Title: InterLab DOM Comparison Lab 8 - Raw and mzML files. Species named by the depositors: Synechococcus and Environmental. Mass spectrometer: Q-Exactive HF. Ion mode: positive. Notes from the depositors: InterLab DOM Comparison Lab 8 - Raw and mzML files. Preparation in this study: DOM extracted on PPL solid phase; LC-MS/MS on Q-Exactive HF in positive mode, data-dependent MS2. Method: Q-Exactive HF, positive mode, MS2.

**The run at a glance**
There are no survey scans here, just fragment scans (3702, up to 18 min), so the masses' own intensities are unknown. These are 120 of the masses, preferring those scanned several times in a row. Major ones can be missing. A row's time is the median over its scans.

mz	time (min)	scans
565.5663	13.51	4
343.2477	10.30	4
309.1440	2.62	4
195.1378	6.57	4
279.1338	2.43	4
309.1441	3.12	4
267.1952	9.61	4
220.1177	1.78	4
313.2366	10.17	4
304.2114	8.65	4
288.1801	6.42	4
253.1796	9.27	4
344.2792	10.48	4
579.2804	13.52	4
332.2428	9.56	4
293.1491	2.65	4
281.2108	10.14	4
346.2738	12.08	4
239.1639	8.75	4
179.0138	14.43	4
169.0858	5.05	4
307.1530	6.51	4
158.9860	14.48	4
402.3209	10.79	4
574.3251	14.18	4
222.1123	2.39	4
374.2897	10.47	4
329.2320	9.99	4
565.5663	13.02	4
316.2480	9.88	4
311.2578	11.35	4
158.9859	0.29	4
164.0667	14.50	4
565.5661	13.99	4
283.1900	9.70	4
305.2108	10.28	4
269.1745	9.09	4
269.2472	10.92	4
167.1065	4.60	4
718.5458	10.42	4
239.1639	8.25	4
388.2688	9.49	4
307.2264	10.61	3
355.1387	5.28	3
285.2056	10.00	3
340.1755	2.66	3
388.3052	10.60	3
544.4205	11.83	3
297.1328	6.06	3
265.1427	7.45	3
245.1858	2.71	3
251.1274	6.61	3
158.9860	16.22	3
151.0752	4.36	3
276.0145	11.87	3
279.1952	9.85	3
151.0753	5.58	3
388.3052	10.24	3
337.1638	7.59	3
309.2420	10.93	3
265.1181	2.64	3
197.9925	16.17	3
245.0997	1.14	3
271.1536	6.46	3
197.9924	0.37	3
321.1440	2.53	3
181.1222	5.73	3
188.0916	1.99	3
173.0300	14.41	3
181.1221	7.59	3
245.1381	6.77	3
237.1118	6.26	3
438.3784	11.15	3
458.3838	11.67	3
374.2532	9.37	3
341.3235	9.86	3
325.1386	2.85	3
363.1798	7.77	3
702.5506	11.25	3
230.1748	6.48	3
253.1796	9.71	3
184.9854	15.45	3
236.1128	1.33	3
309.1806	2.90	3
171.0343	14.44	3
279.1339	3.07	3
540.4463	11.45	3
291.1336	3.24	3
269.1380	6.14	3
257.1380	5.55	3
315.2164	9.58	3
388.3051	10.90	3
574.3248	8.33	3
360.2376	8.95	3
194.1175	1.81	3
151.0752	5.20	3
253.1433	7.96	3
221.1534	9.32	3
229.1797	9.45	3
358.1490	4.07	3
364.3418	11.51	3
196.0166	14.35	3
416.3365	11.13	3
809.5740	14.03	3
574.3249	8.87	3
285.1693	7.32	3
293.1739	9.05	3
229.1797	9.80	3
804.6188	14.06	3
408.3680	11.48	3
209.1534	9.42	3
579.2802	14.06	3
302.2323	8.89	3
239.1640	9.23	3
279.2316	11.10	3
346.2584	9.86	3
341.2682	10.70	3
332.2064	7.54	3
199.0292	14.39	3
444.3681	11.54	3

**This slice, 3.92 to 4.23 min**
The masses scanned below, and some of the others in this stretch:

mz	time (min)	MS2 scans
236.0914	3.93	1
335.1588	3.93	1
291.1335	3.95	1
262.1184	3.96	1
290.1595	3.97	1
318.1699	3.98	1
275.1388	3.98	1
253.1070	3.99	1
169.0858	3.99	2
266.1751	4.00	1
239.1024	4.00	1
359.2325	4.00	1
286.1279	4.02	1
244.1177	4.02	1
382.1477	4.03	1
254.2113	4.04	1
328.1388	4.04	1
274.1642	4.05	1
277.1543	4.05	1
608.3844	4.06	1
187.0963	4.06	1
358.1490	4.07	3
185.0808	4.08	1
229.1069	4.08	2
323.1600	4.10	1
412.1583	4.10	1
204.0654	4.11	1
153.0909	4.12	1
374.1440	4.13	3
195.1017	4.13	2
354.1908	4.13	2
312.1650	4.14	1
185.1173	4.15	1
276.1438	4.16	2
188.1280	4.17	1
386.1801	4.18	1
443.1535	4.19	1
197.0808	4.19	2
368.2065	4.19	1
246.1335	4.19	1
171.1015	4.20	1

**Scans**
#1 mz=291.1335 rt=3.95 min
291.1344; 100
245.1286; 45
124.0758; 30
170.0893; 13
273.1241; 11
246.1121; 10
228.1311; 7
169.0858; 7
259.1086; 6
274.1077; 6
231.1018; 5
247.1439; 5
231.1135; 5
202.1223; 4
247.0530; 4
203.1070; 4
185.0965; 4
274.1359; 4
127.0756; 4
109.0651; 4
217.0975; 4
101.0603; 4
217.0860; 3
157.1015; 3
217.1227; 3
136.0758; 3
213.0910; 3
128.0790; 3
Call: Ion formula C15H19N2O4+; adduct and structure open. Estimated probability 0.99.
Annotated peaks: 101.0603 = C5H9O2+ | 109.0651 = C7H9O+ | 124.0758 = C7H10NO+ | 127.0756 = C7H11O2+ | 136.0758 = C8H10NO+ | 157.1015 = C12H13+ | 169.0858 = C9H13O3+ | 185.0965 = C13H13O+ | 202.1223 = C13H16NO+ (C2H3NO3 lost) | 203.1070 = C13H15O2+ (C2H4N2O2 lost) | 213.0910 = C14H13O2+ (CH6N2O2 lost) | 217.0860 = C13H13O3+ (C2H6N2O lost) | 217.0975 = C12H13N2O2+ (C3H6O2 lost) | 217.1227 = C14H17O2+ (CH2N2O2 lost) | 231.1018 = C14H15O3+ (CH4N2O lost) | 231.1135 = C13H15N2O2+ (C2H4O2 lost) | 245.1286 = C14H17N2O2+ (CH2O2 lost) | 246.1121 = C14H16NO3+ (CH3NO lost) | 247.1439 = C14H19N2O2+ (CO2 lost) | 259.1086 = C14H15N2O3+ (CH4O lost) | 273.1241 = C15H17N2O3+ (H2O lost) | 274.1077 = C15H16NO4+ (NH3 lost) | 291.1344 = precursor

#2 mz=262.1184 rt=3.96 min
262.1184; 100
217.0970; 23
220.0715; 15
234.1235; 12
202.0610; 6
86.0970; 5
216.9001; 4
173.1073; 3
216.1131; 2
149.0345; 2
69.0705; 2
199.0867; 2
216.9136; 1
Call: [M+H]+ of Imazapyr (C13H15N3O3); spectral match. CC(C)C1(C)N=C(c2ncccc2C(=O)O)NC1=O.
Annotated peaks: 69.0705 = C5H9+ | 86.0970 = C5H12N+ | 149.0345 = C7H5N2O2+ | 173.1073 = C11H13N2+ (C2H3NO3 lost) | 199.0867 = C12H11N2O+ (CH5NO2 lost) | 202.0610 = C10H8N3O2+ (C3H8O lost) | 216.1131 = C12H14N3O+ (CH2O2 lost) | 217.0970 = C12H13N2O2+ (CH3NO lost) | 220.0715 = C10H10N3O3+ (C3H6 lost) | 234.1235 = C12H16N3O2+ (CO lost) | 262.1184 = precursor

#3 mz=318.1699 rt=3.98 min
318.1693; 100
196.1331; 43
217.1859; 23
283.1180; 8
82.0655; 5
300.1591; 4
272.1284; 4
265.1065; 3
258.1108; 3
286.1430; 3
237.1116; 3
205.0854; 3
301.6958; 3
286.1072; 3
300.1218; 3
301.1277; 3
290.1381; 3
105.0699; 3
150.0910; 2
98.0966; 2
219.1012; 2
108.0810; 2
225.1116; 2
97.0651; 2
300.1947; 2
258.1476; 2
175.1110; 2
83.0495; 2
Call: Ion formula C18H24NO4+; adduct and structure open. Estimated probability 0.99.
Annotated peaks: 82.0655 = C5H8N+ | 83.0495 = C5H7O+ | 97.0651 = C6H9O+ | 98.0966 = C6H12N+ | 105.0699 = C8H9+ | 108.0810 = C7H10N+ | 150.0910 = C9H12NO+ | 196.1331 = C11H18NO2+ | 205.0854 = C12H13O3+ | 219.1012 = C13H15O3+ (C5H9NO lost) | 225.1116 = C12H17O4+ (C6H7N lost) | 237.1116 = C13H17O4+ (C5H7N lost) | 272.1284 = C16H18NO3+ (C2H6O lost) | 300.1591 = C18H22NO3+ (H2O lost) | 318.1693 = precursor

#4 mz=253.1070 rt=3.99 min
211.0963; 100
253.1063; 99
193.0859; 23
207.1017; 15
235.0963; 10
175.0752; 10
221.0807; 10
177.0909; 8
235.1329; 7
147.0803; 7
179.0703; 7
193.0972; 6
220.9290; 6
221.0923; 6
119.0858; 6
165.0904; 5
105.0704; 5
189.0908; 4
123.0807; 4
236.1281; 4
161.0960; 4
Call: Ion formula C13H17O5+; adduct and structure open. Estimated probability 1.00.
Annotated peaks: 105.0704 = C8H9+ | 119.0858 = C9H11+ | 123.0807 = C8H11O+ | 147.0803 = C10H11O+ | 161.0960 = C11H13O+ (C2H4O4 lost) | 165.0904 = C10H13O2+ (C3H4O3 lost) | 175.0752 = C11H11O2+ (C2H6O3 lost) | 177.0909 = C11H13O2+ (C2H4O3 lost) | 179.0703 = C10H11O3+ (C3H6O2 lost) | 189.0908 = C12H13O2+ (CH2O2 + H2O lost) | 193.0859 = C11H13O3+ (C2H4O2 lost) | 207.1017 = C12H15O3+ (CH2O2 lost) | 211.0963 = C11H15O4+ (C2H2O lost) | 221.0807 = C12H13O4+ (CH4O lost) | 235.0963 = C13H15O4+ (H2O lost) | 253.1063 = precursor

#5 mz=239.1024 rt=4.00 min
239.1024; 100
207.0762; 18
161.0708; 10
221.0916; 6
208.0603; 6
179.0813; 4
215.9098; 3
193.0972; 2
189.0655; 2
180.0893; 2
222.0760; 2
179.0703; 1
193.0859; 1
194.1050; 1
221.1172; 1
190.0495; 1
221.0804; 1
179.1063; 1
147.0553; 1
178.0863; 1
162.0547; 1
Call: C11H15N2O4+; most likely C11H14N2O4 as [M+H]+. No structure assigned. Estimated probability 0.95.
Annotated peaks: 147.0553 = C8H7N2O+ (C3H8O3 lost) | 161.0708 = C9H9N2O+ (C2H6O3 lost) | 162.0547 = C9H8NO2+ (C2H7NO2 lost) | 178.0863 = C10H12NO2+ (CH3NO2 lost) | 179.0703 = C10H11O3+ (CH4N2O lost) | 179.0813 = C9H11N2O2+ (C2H4O2 lost) | 180.0893 = C9H12N2O2+• | 189.0655 = C10H9N2O2+ | 190.0495 = C10H8NO3+ | 193.0972 = C10H13N2O2+ (CH2O2 lost) | 207.0762 = C10H11N2O3+ (CH4O lost) | 208.0603 = C10H10NO4+ (CH5N lost) | 221.0916 = C11H13N2O3+ (H2O lost) | 222.0760 = C11H12NO4+ (NH3 lost) | 239.1024 = precursor
Structure candidates for C11H14N2O4 [M+H]+, most likely first: 3-[5-(3-methoxy-3-oxopropyl)pyrazin-2-yl]propanoic acid, COC(=O)CCc1cnc(CCC(=O)O)cn1, p=17% | other, p=83%

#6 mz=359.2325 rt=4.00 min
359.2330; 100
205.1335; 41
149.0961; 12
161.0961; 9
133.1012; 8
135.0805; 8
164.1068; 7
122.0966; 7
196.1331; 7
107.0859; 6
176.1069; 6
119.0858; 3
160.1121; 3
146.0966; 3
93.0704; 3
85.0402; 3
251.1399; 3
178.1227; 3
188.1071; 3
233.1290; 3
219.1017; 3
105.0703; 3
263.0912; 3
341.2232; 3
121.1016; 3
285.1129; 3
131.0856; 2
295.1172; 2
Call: Ion formula C21H31N2O3+; adduct and structure open. Estimated probability 0.93.
Annotated peaks: 85.0402 = C3H5N2O+ | 93.0704 = C7H9+ | 105.0703 = C8H9+ | 107.0859 = C8H11+ | 119.0858 = C9H11+ | 121.1016 = C9H13+ | 122.0966 = C8H12N+ | 131.0856 = C10H11+ | 133.1012 = C10H13+ | 135.0805 = C9H11O+ | 146.0966 = C10H12N+ | 149.0961 = C10H13O+ | 160.1121 = C11H14N+ | 161.0961 = C11H13O+ | 164.1068 = C10H14NO+ | 176.1069 = C11H14NO+ | 178.1227 = C11H16NO+ | 188.1071 = C12H14NO+ | 196.1331 = C11H18NO2+ | 205.1335 = C12H17N2O+ | 219.1017 = C13H15O3+ | 233.1290 = C13H17N2O2+ | 251.1399 = C13H19N2O3+ | 341.2232 = C21H29N2O2+ (H2O lost) | 359.2330 = precursor

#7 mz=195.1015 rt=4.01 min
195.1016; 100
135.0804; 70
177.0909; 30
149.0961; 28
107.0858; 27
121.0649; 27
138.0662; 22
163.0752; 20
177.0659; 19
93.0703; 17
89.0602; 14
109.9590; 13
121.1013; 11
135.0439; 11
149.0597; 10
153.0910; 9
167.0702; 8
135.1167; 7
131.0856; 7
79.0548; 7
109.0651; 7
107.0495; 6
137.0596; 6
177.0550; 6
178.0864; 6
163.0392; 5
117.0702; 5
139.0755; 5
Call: Ion formula C11H15O3+; adduct and structure open. Estimated probability 1.00.
Annotated peaks: 79.0548 = C6H7+ | 93.0703 = C7H9+ | 107.0495 = C7H7O+ (C4H8O2 lost) | 107.0858 = C8H11+ (C3H4O3 lost) | 109.0651 = C7H9O+ (C4H6O2 lost) | 117.0702 = C9H9+ (C2H6O3 lost) | 121.0649 = C8H9O+ (C3H6O2 lost) | 121.1013 = C9H13+ (C2H2O3 lost) | 131.0856 = C10H11+ (CH2O2 + H2O lost) | 135.0439 = C8H7O2+ (C3H8O lost) | 135.0804 = C9H11O+ (C2H4O2 lost) | 137.0596 = C8H9O2+ (C3H6O lost) | 139.0755 = C8H11O2+ (C3H4O lost) | 149.0597 = C9H9O2+ (C2H6O lost) | 149.0961 = C10H13O+ (CH2O2 lost) | 153.0910 = C9H13O2+ (C2H2O lost) | 163.0752 = C10H11O2+ (CH4O lost) | 167.0702 = C9H11O3+ (C2H4 lost) | 177.0909 = C11H13O2+ (H2O lost) | 195.1016 = precursor

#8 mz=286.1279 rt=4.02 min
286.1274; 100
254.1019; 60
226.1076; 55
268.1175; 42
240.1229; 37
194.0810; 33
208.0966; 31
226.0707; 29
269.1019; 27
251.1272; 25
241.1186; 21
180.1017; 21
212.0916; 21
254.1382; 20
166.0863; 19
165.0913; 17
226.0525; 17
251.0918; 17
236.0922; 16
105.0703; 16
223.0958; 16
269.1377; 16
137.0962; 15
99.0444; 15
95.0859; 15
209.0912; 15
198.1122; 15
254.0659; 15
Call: Ion formula C13H20NO6+; adduct and structure open. Estimated probability 0.95.
Annotated peaks: 95.0859 = C7H11+ | 99.0444 = C5H7O2+ | 105.0703 = C8H9+ | 137.0962 = C9H13O+ | 165.0913 = C10H13O2+ | 166.0863 = C9H12NO2+ | 180.1017 = C10H14NO2+ | 194.0810 = C10H12NO3+ (C3H8O3 lost) | 198.1122 = C10H16NO3+ (C3H4O3 lost) | 208.0966 = C11H14NO3+ (C2H6O3 lost) | 212.0916 = C10H14NO4+ (C3H6O2 lost) | 226.0707 = C10H12NO5+ (C3H8O lost) | 226.1076 = C11H16NO4+ (C2H4O2 lost) | 236.0922 = C12H14NO4+ | 240.1229 = C12H18NO4+ (CH2O2 lost) | 251.0918 = C13H15O5+ (H2O + NH3 lost) | 254.1019 = C12H16NO5+ (CH4O lost) | 268.1175 = C13H18NO5+ (H2O lost) | 269.1019 = C13H17O6+ (NH3 lost) | 286.1274 = precursor

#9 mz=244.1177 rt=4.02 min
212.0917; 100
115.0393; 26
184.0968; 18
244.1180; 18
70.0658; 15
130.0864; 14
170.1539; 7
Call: C11H18NO5+; most likely C11H17NO5 as [M+H]+. No structure assigned. Estimated probability 0.77.
Annotated peaks: 70.0658 = C4H8N+ | 115.0393 = C5H7O3+ | 130.0864 = C6H12NO2+ | 184.0968 = C9H14NO3+ (C2H4O2 lost) | 212.0917 = C10H14NO4+ (CH4O lost) | 244.1180 = precursor
Structure candidates for C11H17NO5 [M+H]+, most likely first: methyl 1-(4-methoxy-4-oxobutanoyl)pyrrolidine-2-carboxylate, COC(=O)CCC(=O)N1CCCC1C(=O)OC, p=27% | other, p=73%

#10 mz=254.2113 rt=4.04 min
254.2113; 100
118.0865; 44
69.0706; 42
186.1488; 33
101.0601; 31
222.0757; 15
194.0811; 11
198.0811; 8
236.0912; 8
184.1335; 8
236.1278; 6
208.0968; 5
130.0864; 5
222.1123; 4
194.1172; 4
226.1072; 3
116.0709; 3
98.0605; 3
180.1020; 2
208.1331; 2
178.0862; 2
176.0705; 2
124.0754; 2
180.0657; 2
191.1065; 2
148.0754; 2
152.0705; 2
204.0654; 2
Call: Ion formula C15H28NO2+; adduct and structure open. Estimated probability 0.96.
Annotated peaks: 69.0706 = C5H9+ | 98.0605 = C5H8NO+ | 101.0601 = C5H9O2+ | 116.0709 = C5H10NO2+ | 118.0865 = C5H12NO2+ | 124.0754 = C7H10NO+ | 130.0864 = C6H12NO2+ | 184.1335 = C10H18NO2+ (C5H10 lost) | 186.1488 = C10H20NO2+ (C5H8 lost) | 254.2113 = precursor

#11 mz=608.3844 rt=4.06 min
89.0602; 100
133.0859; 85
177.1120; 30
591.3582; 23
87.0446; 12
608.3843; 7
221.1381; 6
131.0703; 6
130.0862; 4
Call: Formula C26H54O14, ion [M+NH4]+. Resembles HO-PEG13-OH (O(CCOCCOCCOCCOCCO)CCOCCOCCOCCOCCOCCOCCOCCO) but not peak for peak; possibly an isomer.
Annotated peaks: 87.0446 = C4H7O2+ | 89.0602 = C4H9O2+ | 133.0859 = C6H13O3+ | 177.1120 = C8H17O4+ | 221.1381 = C10H21O5+ | 608.3843 = precursor

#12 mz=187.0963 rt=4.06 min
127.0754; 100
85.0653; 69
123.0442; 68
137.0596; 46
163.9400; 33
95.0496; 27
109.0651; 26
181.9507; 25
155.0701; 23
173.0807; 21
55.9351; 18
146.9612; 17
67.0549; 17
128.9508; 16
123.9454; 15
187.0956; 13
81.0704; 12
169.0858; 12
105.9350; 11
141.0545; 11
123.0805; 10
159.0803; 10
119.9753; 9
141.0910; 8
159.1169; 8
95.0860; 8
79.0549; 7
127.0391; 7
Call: C9H15O4+; most likely C9H14O4 as [M+H]+. No structure assigned. Estimated probability 0.86.
Annotated peaks: 67.0549 = C5H7+ | 79.0549 = C6H7+ | 81.0704 = C6H9+ | 85.0653 = C5H9O+ | 95.0496 = C6H7O+ (C3H8O3 lost) | 95.0860 = C7H11+ (C2H4O4 lost) | 109.0651 = C7H9O+ (C2H6O3 lost) | 123.0442 = C7H7O2+ | 123.0805 = C8H11O+ (CH2O2 + H2O lost) | 127.0391 = C6H7O3+ (C3H8O lost) | 127.0754 = C7H11O2+ (C2H4O2 lost) | 137.0596 = C8H9O2+ | 141.0545 = C7H9O3+ (C2H6O lost) | 141.0910 = C8H13O2+ (CH2O2 lost) | 155.0701 = C8H11O3+ (CH4O lost) | 169.0858 = C9H13O3+ (H2O lost) | 173.0807 = C8H13O4+ (CH2 lost) | 187.0956 = precursor

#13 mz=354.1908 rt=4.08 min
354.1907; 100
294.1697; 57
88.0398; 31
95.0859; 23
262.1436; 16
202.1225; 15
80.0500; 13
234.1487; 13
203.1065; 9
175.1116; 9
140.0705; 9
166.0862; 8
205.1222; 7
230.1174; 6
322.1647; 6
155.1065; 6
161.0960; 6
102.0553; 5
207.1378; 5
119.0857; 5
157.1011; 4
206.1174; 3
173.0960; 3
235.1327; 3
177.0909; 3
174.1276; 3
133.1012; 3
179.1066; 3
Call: C18H28NO6+; most likely C18H27NO6 as [M+H]+. No structure assigned. Estimated probability 0.97.
Annotated peaks: 80.0500 = C5H6N+ | 88.0398 = C3H6NO2+ | 95.0859 = C7H11+ | 102.0553 = C4H8NO2+ | 119.0857 = C9H11+ | 133.1012 = C10H13+ | 140.0705 = C7H10NO2+ | 155.1065 = C9H15O2+ | 157.1011 = C12H13+ | 161.0960 = C11H13O+ | 166.0862 = C9H12NO2+ | 173.0960 = C12H13O+ | 174.1276 = C12H16N+ | 175.1116 = C12H15O+ | 177.0909 = C11H13O2+ | 179.1066 = C11H15O2+ | 202.1225 = C13H16NO+ | 203.1065 = C13H15O2+ | 205.1222 = C13H17O2+ | 206.1174 = C12H16NO2+ | 207.1378 = C13H19O2+ | 234.1487 = C14H20NO2+ | 235.1327 = C14H19O3+ | 262.1436 = C15H20NO3+ (C3H8O3 lost) | 294.1697 = C16H24NO4+ (C2H4O2 lost) | 322.1647 = C17H24NO5+ (CH4O lost) | 354.1907 = precursor
Structure candidates for C18H27NO6 [M+H]+, most likely first: COC(=O)CC1C(C(C)=CC=CC(C)C(=O)OC)CNC1C(=O)OC (in silico), p=14% | other, p=86%

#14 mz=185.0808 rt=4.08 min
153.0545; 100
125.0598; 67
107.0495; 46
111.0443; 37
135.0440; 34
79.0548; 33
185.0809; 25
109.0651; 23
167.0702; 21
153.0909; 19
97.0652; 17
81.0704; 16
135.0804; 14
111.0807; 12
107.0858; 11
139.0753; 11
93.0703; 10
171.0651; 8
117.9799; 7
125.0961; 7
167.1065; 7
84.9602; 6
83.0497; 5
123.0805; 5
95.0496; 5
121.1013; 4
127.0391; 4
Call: Ion formula C9H13O4+; adduct and structure open. Estimated probability 1.00.
Annotated peaks: 79.0548 = C6H7+ | 81.0704 = C6H9+ | 83.0497 = C5H7O+ | 93.0703 = C7H9+ (C2H4O4 lost) | 95.0496 = C6H7O+ (C3H6O3 lost) | 97.0652 = C6H9O+ (C3H4O3 lost) | 107.0495 = C7H7O+ (C2H6O3 lost) | 107.0858 = C8H11+ (CH2O4 lost) | 109.0651 = C7H9O+ (C2H4O3 lost) | 111.0443 = C6H7O2+ (C3H6O2 lost) | 111.0807 = C7H11O+ (C2H2O3 lost) | 123.0805 = C8H11O+ (CH2O3 lost) | 125.0598 = C7H9O2+ (C2H4O2 lost) | 127.0391 = C6H7O3+ (C3H6O lost) | 135.0440 = C8H7O2+ | 139.0753 = C8H11O2+ (CH2O2 lost) | 153.0545 = C8H9O3+ (CH4O lost) | 167.0702 = C9H11O3+ (H2O lost) | 171.0651 = C8H11O4+ (CH2 lost) | 185.0809 = precursor

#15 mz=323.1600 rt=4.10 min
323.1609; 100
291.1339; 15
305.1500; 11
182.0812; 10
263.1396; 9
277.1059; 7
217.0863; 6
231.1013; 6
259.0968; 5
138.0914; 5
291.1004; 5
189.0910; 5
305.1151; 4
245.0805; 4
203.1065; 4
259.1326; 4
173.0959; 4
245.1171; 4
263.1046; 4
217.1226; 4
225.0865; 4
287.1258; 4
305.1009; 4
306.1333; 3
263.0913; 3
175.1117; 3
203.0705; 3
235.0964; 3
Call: Best ion formula, uncertain: C16H23N2O5+. Estimated probability 0.75.
Annotated peaks: 138.0914 = C8H12NO+ | 173.0959 = C12H13O+ | 175.1117 = C12H15O+ | 182.0812 = C9H12NO3+ | 189.0910 = C12H13O2+ | 203.0705 = C12H11O3+ | 203.1065 = C13H15O2+ | 217.0863 = C13H13O3+ | 217.1226 = C14H17O2+ | 225.0865 = C10H13N2O4+ (C6H10O lost) | 231.1013 = C14H15O3+ (C2H8N2O2 lost) | 235.0964 = C13H15O4+ (C3H8N2O lost) | 245.0805 = C14H13O4+ | 245.1171 = C15H17O3+ (CH6N2O2 lost) | 259.0968 = C15H15O4+ | 263.0913 = C14H15O5+ (C2H8N2 lost) | 263.1396 = C14H19N2O3+ (C2H4O2 lost) | 291.1339 = C15H19N2O4+ (CH4O lost) | 305.1500 = C16H21N2O4+ (H2O lost) | 306.1333 = C16H20NO5+ (NH3 lost) | 323.1609 = precursor

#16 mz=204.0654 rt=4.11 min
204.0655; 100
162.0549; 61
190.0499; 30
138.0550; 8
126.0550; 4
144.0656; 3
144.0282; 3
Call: C11H10NO3+; most likely C11H9NO3 as [M+H]+. No structure assigned. Estimated probability 0.89.
Annotated peaks: 138.0550 = C7H8NO2+ (C4H2O lost) | 162.0549 = C9H8NO2+ (C2H2O lost) | 190.0499 = C10H8NO3+ (CH2 lost) | 204.0655 = precursor

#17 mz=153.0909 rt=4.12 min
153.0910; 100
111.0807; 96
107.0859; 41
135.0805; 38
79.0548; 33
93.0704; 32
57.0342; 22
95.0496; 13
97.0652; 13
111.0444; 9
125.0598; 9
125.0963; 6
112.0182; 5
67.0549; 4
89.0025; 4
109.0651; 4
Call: Ion formula C9H13O2+; adduct and structure open. Possibly formed in the source. Estimated probability 1.00.
Annotated peaks: 57.0342 = C3H5O+ (C6H8O lost) | 67.0549 = C5H7+ (C4H6O2 lost) | 79.0548 = C6H7+ (C3H6O2 lost) | 93.0704 = C7H9+ (C2H4O2 lost) | 95.0496 = C6H7O+ (C3H6O lost) | 97.0652 = C6H9O+ (C3H4O lost) | 107.0859 = C8H11+ (CH2O2 lost) | 109.0651 = C7H9O+ (C2H4O lost) | 111.0444 = C6H7O2+ (C3H6 lost) | 111.0807 = C7H11O+ (C2H2O lost) | 125.0598 = C7H9O2+ (C2H4 lost) | 125.0963 = C8H13O+ (CO lost) | 135.0805 = C9H11O+ (H2O lost) | 153.0910 = precursor

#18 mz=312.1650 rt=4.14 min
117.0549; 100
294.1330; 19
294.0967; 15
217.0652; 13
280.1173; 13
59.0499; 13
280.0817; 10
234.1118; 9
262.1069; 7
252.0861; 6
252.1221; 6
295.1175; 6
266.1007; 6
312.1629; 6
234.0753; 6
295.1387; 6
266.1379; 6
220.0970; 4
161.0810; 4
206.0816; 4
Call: C12H26NO8+; most likely C12H22O8 as [M+NH4]+. No structure assigned. Estimated probability 0.96.
Annotated peaks: 59.0499 = C3H7O+ | 117.0549 = C5H9O3+ | 161.0810 = C7H13O4+ | 312.1629 = precursor
Structure candidates for C12H22O8 [M+NH4]+, most likely first: COC(=O)COCCOCCOCCOCC(=O)OC, p=9% | CC(O)C(=O)OCCOCCOCCOC(=O)C(C)O, p=8% | O=C(O)CCOCCOCCOCCOCCC(=O)O, p=6% | COCC(=O)OCCOCCOCCOC(=O)COC, p=4% | other, p=73%

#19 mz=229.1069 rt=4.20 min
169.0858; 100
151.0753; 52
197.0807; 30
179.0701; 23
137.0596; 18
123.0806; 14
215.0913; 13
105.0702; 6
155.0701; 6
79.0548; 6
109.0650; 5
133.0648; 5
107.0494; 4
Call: C11H17O5+; most likely C11H16O5 as [M+H]+. No structure assigned. Estimated probability 0.99.
Annotated peaks: 79.0548 = C6H7+ | 105.0702 = C8H9+ | 107.0494 = C7H7O+ | 109.0650 = C7H9O+ | 123.0806 = C8H11O+ | 133.0648 = C9H9O+ | 137.0596 = C8H9O2+ (C3H8O3 lost) | 151.0753 = C9H11O2+ (C2H6O3 lost) | 155.0701 = C8H11O3+ (C3H6O2 lost) | 169.0858 = C9H13O3+ (C2H4O2 lost) | 179.0701 = C10H11O3+ | 197.0807 = C10H13O4+ (CH4O lost) | 215.0913 = C10H15O5+ (CH2 lost)

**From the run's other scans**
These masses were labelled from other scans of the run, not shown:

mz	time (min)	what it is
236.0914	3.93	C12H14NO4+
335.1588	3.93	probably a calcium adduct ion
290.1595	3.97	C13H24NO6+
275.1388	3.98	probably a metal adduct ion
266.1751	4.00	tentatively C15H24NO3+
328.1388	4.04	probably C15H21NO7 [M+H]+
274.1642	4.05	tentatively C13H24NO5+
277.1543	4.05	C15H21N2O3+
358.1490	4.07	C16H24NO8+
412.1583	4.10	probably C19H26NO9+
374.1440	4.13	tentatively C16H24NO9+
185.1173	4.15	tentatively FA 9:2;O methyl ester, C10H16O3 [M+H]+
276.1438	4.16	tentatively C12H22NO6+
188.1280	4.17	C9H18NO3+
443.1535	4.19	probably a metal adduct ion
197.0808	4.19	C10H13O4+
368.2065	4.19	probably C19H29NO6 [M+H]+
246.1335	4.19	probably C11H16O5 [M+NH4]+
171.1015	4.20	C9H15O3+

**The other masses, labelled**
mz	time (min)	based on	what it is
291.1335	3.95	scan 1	C15H19N2O4+
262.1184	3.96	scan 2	putatively Imazapyr, C13H15N3O3 [M+H]+
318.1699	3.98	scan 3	C18H24NO4+
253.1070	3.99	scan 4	C13H17O5+
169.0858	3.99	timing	probably [M+H-H2O]+ of the molecule that gives 187.0963 (C9H14O4)
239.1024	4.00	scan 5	probably C11H14N2O4 [M+H]+
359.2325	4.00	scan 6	C21H31N2O3+
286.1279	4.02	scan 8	C13H20NO6+
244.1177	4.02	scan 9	probably C11H17NO5 [M+H]+
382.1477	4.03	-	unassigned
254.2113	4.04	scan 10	C15H28NO2+
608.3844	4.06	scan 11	tentatively HO-PEG13-OH or an isomer, C26H54O14 [M+NH4]+, usually a lab contaminant
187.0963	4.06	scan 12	probably C9H14O4 [M+H]+
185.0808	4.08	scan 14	C9H13O4+
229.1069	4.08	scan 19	probably C11H16O5 [M+H]+
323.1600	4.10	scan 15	tentatively C16H23N2O5+
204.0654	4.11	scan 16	probably C11H9NO3 [M+H]+
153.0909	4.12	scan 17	C9H13O2+
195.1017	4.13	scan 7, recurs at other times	C11H15O3+ (perhaps background, or a peak's tail)
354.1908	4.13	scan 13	probably C18H27NO6 [M+H]+
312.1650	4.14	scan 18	probably C12H22O8 [M+NH4]+
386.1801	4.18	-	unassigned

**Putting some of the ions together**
- At 4.06 min, 2 masses probably come from one molecule, C9H14O4: 187.0963 [M+H]+ and 169.0858 [M+H-H2O]+.